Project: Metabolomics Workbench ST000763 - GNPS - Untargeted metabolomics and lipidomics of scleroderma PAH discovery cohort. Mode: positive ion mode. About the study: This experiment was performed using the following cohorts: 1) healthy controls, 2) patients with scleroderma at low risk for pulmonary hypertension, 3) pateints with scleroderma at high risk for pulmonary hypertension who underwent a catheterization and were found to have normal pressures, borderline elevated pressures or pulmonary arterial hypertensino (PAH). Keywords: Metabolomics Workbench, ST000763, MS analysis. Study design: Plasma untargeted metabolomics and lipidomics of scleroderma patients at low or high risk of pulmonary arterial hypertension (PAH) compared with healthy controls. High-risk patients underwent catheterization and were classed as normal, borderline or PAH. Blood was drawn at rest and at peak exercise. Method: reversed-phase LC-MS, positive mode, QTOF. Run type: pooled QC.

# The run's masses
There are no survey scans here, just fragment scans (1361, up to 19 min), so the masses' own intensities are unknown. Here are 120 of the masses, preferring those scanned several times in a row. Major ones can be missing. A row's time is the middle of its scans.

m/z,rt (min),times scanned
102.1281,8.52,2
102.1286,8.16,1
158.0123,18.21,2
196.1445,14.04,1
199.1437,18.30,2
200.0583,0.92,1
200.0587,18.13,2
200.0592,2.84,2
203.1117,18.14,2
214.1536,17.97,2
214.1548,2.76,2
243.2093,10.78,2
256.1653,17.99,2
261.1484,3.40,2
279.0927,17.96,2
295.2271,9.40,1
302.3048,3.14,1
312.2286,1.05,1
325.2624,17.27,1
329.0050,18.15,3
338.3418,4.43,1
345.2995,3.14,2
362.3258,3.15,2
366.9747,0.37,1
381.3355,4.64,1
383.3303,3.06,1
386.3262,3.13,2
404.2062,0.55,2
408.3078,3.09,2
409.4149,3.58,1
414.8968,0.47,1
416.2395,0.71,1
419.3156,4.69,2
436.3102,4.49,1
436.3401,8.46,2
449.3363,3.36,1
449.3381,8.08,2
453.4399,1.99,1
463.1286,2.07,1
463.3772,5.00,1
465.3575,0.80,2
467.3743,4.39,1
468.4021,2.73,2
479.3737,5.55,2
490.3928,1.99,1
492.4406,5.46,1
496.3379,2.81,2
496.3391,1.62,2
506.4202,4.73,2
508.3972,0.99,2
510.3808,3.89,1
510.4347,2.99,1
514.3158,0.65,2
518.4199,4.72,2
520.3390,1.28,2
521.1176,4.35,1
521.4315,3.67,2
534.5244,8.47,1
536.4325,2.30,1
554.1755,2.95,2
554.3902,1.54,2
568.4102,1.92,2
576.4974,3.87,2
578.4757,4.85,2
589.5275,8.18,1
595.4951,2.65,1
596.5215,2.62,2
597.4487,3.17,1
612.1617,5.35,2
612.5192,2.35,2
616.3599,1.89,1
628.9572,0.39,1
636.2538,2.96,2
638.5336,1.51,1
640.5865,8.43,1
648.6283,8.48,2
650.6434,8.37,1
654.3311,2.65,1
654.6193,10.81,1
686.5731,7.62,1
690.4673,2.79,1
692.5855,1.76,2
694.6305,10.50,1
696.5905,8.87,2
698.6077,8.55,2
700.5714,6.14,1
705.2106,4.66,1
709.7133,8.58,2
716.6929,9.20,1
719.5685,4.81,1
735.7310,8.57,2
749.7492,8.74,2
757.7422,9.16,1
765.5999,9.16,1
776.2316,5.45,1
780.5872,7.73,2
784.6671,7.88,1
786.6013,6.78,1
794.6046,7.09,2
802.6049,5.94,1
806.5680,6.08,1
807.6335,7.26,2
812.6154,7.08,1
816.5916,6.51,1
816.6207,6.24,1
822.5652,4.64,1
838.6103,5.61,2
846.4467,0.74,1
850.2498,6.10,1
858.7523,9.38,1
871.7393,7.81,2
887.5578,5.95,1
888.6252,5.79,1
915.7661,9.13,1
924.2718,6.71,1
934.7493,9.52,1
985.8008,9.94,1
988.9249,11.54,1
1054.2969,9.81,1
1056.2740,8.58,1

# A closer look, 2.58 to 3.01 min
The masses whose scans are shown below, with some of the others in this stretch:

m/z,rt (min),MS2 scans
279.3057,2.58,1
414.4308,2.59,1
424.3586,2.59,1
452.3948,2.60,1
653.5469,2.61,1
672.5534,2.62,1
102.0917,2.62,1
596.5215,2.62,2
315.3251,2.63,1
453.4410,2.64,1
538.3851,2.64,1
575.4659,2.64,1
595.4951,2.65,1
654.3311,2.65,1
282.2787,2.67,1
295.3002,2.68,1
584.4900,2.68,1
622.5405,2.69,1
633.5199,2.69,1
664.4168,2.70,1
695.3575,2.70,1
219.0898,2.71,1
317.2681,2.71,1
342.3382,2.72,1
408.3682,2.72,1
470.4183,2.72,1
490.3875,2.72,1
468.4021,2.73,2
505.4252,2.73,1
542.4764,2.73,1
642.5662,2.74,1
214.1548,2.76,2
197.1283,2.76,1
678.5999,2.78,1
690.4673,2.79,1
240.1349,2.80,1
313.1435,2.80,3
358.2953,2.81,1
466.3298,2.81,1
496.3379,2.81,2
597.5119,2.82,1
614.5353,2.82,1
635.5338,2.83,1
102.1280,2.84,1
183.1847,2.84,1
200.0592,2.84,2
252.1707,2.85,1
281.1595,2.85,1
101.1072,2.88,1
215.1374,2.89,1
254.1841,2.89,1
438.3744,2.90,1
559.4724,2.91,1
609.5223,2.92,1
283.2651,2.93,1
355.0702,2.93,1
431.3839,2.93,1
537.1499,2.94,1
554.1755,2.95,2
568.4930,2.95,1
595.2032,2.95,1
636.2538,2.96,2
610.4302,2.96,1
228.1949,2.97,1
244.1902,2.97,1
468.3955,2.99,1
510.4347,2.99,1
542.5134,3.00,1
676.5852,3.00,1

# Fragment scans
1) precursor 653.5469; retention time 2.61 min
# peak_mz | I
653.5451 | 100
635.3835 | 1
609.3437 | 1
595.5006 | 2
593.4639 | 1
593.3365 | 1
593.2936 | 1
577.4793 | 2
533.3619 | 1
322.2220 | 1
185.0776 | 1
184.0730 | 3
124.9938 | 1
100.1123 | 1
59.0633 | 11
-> Composition C38H73N2O6+; not identified further. Another ion of the same compound would help confirm this.

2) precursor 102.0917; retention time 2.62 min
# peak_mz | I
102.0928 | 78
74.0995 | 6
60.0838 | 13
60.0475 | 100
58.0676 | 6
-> Ion formula probably C5H12NO+.

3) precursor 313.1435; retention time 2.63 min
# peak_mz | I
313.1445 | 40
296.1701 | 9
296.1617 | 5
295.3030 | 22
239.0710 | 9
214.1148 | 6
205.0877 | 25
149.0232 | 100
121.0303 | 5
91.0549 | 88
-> Likely Benzyl butyl phthalate, CCCCOC(=O)c1ccccc1C(=O)OCc1ccccc1 or a close isomer (C19H20O4, [M+H]+). Class: Benzene and substituted derivatives. This scan alone may not settle the call.
Peaks:
m/z 313.1445 C19H21O4+ precursor
m/z 239.0710 C15H11O3+ (loss of C4H10O)
m/z 149.0232 C8H5O3+
m/z 91.0549 C7H7+

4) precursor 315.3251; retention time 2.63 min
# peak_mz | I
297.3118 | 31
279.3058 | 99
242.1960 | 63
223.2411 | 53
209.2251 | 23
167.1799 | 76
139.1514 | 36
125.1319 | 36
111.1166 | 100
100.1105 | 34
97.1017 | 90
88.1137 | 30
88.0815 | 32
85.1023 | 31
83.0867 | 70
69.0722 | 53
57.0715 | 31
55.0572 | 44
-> Ion formula probably C20H43O2+. This scan alone may not settle the call.

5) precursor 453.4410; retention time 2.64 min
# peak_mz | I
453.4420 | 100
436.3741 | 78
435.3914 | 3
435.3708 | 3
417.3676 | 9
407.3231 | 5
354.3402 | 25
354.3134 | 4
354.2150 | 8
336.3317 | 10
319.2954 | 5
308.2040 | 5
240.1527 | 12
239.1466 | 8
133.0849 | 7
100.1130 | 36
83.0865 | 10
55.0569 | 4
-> By mass alone: 100.1130 C6H14N+, 83.0865 C6H11+.

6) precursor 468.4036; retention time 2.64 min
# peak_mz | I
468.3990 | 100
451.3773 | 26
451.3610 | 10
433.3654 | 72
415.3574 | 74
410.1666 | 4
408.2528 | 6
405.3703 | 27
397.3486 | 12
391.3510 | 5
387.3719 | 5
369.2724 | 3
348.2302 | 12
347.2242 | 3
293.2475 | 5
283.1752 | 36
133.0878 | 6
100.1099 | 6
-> Losses from the precursor: NH3 to 451.3773, H2O + NH3 to 433.3654.

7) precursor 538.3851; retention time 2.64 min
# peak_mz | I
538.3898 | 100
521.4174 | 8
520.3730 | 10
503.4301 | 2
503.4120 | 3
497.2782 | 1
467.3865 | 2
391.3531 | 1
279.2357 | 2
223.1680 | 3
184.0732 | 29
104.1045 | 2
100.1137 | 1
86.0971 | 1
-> Tentatively the lipid LPC 19:0 (C27H56NO7P, [M+H]+).
Peaks:
m/z 538.3898 C27H57NO7P+ precursor
m/z 520.3730 C27H55NO6P+ (loss of H2O)
m/z 467.3865 C25H56O5P+ (loss of C2HNO2)
m/z 223.1680 C14H23O2+
m/z 184.0732 C5H15NO4P+
m/z 86.0971 C5H12N+

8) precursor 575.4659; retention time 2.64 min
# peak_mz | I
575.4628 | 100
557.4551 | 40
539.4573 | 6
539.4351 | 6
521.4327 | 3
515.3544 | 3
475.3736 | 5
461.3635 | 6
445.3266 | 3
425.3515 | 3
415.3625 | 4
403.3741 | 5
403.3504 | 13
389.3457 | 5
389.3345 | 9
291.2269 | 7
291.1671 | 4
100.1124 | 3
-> Ion formula probably C36H63O5+.

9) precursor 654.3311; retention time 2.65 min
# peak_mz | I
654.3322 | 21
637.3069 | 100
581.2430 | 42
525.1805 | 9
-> Ion formula probably C33H54NO8P2+.
Candidates for C33H50O8P2 [M+NH4]+, with the chance of each:
CC(C)(C)c1ccc(OP2(=O)OCC3(CO2)COP(=O)(Oc2ccc(C(C)(C)C)cc2C(C)(C)C)OC3)c(C(C)(C)C)c1 (38%)
none of these (62%)
Peaks:
m/z 654.3322 C33H54NO8P2+ precursor
m/z 637.3069 C33H51O8P2+ (loss of NH3)
m/z 581.2430 C29H43O8P2+ (loss of C4H11N)
m/z 525.1805 C25H35O8P2+

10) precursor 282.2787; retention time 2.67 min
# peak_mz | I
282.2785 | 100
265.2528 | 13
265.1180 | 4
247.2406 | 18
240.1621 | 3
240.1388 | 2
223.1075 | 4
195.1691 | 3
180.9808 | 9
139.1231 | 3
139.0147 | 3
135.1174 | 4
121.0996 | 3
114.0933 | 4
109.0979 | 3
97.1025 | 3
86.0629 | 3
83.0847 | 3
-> Composition C18H36NO+; not identified further.

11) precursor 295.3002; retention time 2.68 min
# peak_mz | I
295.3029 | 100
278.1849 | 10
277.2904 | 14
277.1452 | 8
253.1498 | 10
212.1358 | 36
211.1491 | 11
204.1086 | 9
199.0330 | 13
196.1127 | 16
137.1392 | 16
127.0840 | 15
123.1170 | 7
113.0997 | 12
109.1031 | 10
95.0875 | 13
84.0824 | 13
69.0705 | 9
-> Losses from the precursor: H2O to 277.2904. By mass alone: 123.1170 C9H15+, 69.0705 C5H9+.

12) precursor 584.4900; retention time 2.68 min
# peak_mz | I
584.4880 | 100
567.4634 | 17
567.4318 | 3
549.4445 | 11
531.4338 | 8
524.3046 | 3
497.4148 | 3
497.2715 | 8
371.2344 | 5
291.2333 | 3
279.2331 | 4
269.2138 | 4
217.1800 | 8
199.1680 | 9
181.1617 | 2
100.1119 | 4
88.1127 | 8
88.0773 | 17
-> Losses from the precursor: NH3 to 567.4634. By mass alone: 100.1119 C6H14N+, 88.1127 C5H14N+.

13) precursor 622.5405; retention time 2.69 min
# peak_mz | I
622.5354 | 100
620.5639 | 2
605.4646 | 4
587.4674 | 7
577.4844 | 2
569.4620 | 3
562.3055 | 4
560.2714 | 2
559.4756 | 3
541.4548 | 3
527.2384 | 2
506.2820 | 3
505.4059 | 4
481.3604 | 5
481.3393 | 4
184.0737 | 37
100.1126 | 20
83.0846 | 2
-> By mass alone: 100.1126 C6H14N+. Tentative formulas, best first: C38H72NO5+, score 0.26.

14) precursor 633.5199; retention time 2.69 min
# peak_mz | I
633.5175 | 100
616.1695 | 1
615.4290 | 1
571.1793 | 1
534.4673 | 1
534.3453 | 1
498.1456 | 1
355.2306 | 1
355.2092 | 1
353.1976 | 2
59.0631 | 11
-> Ion formula probably C38H69N2O5+. Another ion of the same compound would help confirm this.

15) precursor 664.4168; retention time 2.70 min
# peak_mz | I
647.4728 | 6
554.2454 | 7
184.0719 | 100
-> Ion formula probably C33H63NO10P+.

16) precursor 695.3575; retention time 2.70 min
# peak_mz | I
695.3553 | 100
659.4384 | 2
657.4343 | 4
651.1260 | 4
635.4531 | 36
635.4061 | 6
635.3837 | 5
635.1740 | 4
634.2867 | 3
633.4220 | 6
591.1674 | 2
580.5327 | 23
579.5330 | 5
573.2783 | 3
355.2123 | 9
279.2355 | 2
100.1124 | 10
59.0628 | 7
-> Ion formula probably C35H57N2O8P2+. Another ion of the same compound would help confirm this.

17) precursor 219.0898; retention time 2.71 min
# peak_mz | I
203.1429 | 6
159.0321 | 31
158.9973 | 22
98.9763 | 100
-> Likely metal adduct ion.

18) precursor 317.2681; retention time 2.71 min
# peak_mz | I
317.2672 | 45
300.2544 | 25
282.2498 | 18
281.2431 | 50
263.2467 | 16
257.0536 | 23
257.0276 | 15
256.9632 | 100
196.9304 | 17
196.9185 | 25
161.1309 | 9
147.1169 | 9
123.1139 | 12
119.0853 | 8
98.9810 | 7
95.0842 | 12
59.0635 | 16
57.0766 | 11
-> Ion formula probably C18H37O4+. This scan alone may not settle the call. Much of the strong signal is not assigned to this ion.

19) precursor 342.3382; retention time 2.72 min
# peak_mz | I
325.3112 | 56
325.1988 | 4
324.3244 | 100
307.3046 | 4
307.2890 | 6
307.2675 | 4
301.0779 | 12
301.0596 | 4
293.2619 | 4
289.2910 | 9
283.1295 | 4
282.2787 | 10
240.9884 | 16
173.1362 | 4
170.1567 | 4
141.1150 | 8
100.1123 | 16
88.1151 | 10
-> Ion formula probably C21H44NO2+.
Candidates for C21H43NO2 [M+H]+, with the chance of each:
3-hydroxyhexadecanoyl amylamine, CCCCCCCCCCCCCC(O)CC(=O)NCCCCC (21%)
none of these (79%)
Peaks:
m/z 325.3112 C21H41O2+ (loss of NH3)
m/z 324.3244 C21H42NO+ (loss of H2O)
m/z 289.2910 C21H37+ (loss of 2 H2O + NH3)
m/z 282.2787 C18H36NO+ (loss of C3H8O)
m/z 100.1123 C6H14N+

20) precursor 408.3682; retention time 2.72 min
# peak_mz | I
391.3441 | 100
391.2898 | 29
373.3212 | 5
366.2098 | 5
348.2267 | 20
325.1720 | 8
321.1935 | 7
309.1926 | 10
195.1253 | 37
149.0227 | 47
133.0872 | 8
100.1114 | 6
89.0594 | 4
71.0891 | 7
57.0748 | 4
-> Ion C22H50NO5+, likely [M+NH4]+ of C22H46O5; structure open.

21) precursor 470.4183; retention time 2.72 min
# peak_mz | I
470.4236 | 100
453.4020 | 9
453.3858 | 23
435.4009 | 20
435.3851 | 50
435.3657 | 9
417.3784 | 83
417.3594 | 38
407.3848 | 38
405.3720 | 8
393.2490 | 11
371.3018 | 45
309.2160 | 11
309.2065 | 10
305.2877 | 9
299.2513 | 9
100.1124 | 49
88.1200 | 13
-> Ion formula probably C28H56NO4+.
Peaks:
m/z 470.4236 C28H56NO4+ precursor
m/z 435.3851 C28H51O3+ (loss of H2O + NH3)
m/z 405.3720 C27H49O2+
m/z 100.1124 C6H14N+

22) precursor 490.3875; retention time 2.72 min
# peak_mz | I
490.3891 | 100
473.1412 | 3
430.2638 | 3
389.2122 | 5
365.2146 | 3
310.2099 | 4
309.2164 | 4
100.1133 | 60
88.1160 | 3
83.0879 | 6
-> Composition C30H52NO4+; not identified further. This scan alone may not settle the call.

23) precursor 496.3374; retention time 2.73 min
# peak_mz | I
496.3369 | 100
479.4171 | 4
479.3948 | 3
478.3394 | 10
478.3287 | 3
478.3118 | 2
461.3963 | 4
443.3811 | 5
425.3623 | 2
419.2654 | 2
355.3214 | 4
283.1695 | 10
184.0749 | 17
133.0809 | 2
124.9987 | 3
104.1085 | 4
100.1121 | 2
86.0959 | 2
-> Composition C24H51NO7P+; not identified further.

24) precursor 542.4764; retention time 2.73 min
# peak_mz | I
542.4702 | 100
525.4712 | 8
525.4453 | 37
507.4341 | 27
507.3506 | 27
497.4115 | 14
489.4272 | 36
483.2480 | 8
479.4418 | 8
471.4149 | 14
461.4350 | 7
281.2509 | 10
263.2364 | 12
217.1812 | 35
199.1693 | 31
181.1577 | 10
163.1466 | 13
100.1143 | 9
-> No annotation.

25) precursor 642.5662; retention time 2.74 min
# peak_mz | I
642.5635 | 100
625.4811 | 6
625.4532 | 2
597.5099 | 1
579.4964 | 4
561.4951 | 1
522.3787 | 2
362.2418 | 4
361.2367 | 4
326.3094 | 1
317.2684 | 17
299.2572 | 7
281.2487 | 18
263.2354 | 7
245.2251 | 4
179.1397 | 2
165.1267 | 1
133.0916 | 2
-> Ion formula probably C38H76NO6+.
Candidates for C38H72O6 [M+NH4]+, with the chance of each:
4,7-di(decanoyloxy)octyl decanoate, CCCCCCCCCC(=O)OCCCC(CCC(C)OC(=O)CCCCCCCCC)OC(=O)CCCCCCCCC (7%)
octyl 9,10-di(hexanoyloxy)octadecanoate, CCCCCCCCOC(=O)CCCCCCCC(OC(=O)CCCCC)C(CCCCCCCC)OC(=O)CCCCC (4%)
none of these (89%)
Peaks:
m/z 642.5635 C38H76NO6+ precursor
m/z 597.5099 C36H69O6+ (loss of C2H7N)
m/z 579.4964 C36H67O5+
m/z 317.2684 C18H37O4+
m/z 299.2572 C18H35O3+
m/z 281.2487 C18H33O2+
m/z 263.2354 C18H31O+
m/z 245.2251 C18H29+
m/z 165.1267 C11H17O+

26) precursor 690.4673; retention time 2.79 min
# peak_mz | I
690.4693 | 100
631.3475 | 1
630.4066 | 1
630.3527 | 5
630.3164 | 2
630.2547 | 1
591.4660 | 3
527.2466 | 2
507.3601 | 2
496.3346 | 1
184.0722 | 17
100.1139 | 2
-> Ion formula probably C36H69NO9P+.
Peaks:
m/z 690.4693 C36H69NO9P+ precursor
m/z 591.4660 C36H63O6+
m/z 184.0722 C5H15NO4P+

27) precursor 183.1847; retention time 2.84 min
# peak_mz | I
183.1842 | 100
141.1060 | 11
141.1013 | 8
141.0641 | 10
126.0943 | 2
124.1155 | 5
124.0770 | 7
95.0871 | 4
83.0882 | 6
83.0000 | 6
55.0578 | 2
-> Ion formula probably C11H23N2+. This scan alone may not settle the call.

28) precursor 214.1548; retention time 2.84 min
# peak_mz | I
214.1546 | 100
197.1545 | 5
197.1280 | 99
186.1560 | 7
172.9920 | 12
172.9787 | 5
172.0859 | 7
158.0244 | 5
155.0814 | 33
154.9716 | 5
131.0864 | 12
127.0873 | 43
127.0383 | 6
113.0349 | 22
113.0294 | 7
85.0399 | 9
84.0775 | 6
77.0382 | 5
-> Ion formula probably C10H20N3O2+.
Peaks:
m/z 214.1546 C10H20N3O2+ precursor
m/z 197.1280 C10H17N2O2+ (loss of NH3)
m/z 155.0814 C7H11N2O2+ (loss of C3H9N)
m/z 127.0873 C6H11N2O+ (loss of C4H9NO)
m/z 113.0349 C4H5N2O2+
m/z 85.0399 C3H5N2O+
m/z 77.0382 C6H5+

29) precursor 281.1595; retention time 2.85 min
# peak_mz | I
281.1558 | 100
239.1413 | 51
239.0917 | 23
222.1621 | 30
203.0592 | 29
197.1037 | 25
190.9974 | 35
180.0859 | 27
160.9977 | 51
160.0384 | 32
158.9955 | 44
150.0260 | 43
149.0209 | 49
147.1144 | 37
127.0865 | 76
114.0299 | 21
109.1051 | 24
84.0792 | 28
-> Unassigned.

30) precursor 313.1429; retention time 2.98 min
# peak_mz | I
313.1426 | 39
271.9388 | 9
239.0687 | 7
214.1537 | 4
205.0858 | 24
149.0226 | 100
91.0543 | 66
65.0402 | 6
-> Likely Benzyl butyl phthalate, CCCCOC(=O)c1ccccc1C(=O)OCc1ccccc1 or a close isomer (C19H20O4, [M+H]+). Class: Benzene and substituted derivatives.
Candidates for C19H20O4 [M+H]+, with the chance of each:
Benzyl butyl phthalate, CCCCOC(=O)c1ccccc1C(=O)OCc1ccccc1 (45%)
none of these (55%)
Peaks:
m/z 313.1426 C19H21O4+ precursor
m/z 239.0687 C15H11O3+ (loss of C4H10O)
m/z 205.0858 C12H13O3+
m/z 149.0226 C8H5O3+
m/z 91.0543 C7H7+

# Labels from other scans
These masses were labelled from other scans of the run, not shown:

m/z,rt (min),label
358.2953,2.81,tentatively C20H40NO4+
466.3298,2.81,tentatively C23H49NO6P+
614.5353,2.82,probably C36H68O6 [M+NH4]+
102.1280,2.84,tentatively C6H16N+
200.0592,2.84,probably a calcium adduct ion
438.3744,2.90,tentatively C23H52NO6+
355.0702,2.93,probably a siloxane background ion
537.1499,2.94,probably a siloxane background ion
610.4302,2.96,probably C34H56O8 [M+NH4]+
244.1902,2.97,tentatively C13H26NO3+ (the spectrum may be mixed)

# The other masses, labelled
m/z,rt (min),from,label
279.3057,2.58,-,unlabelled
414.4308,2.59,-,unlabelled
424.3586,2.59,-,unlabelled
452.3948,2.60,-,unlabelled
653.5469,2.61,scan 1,probably C38H73N2O6+
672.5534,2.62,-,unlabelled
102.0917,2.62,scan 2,tentatively C5H12NO+
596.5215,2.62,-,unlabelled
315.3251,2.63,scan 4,tentatively C20H43O2+
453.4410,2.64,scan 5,unlabelled
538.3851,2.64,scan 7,"tentatively LPC 19:0, C27H56NO7P [M+H]+"
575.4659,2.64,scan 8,tentatively C36H63O5+
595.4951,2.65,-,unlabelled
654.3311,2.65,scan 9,tentatively C33H54NO8P2+
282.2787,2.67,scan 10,probably C18H36NO+
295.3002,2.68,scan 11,unlabelled
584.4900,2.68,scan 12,unlabelled
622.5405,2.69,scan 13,unlabelled
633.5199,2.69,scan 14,tentatively C38H69N2O5+
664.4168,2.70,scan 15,tentatively C33H63NO10P+
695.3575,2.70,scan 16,tentatively C35H57N2O8P2+
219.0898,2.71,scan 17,probably a metal adduct ion
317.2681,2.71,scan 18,tentatively C18H37O4+ (the spectrum may be mixed)
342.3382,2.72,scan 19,tentatively C21H44NO2+
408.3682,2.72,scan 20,probably C22H46O5 [M+NH4]+
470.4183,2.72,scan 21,tentatively C28H56NO4+
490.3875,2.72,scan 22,probably C30H52NO4+
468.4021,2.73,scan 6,unlabelled
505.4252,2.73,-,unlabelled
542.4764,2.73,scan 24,unlabelled
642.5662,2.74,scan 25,tentatively C38H76NO6+
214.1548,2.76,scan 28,tentatively C10H20N3O2+
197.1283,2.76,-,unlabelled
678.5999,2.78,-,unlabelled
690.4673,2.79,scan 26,tentatively C36H69NO9P+
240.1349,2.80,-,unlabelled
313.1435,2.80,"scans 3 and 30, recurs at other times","likely Benzyl butyl phthalate or an isomer, C19H20O4 [M+H]+, usually a lab contaminant (perhaps background, or a peak's tail)"
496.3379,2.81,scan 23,probably C24H51NO7P+
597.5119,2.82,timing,probably [M+H]+ of the molecule that gives 614.5353 (C36H68O6)
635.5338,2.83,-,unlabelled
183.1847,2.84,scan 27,tentatively C11H23N2+
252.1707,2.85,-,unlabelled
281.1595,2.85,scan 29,unlabelled
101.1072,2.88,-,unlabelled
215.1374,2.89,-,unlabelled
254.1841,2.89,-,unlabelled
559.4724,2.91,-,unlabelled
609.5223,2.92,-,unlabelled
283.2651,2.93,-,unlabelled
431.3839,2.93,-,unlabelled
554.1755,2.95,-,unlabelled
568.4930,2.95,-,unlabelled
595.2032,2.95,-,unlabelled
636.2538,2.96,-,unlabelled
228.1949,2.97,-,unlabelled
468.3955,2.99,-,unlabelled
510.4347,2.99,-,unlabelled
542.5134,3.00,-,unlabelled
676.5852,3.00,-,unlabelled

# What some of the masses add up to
- At 2.82 min, 2 masses probably come from one molecule, C36H68O6: 614.5353 [M+NH4]+ and 597.5119 [M+H]+.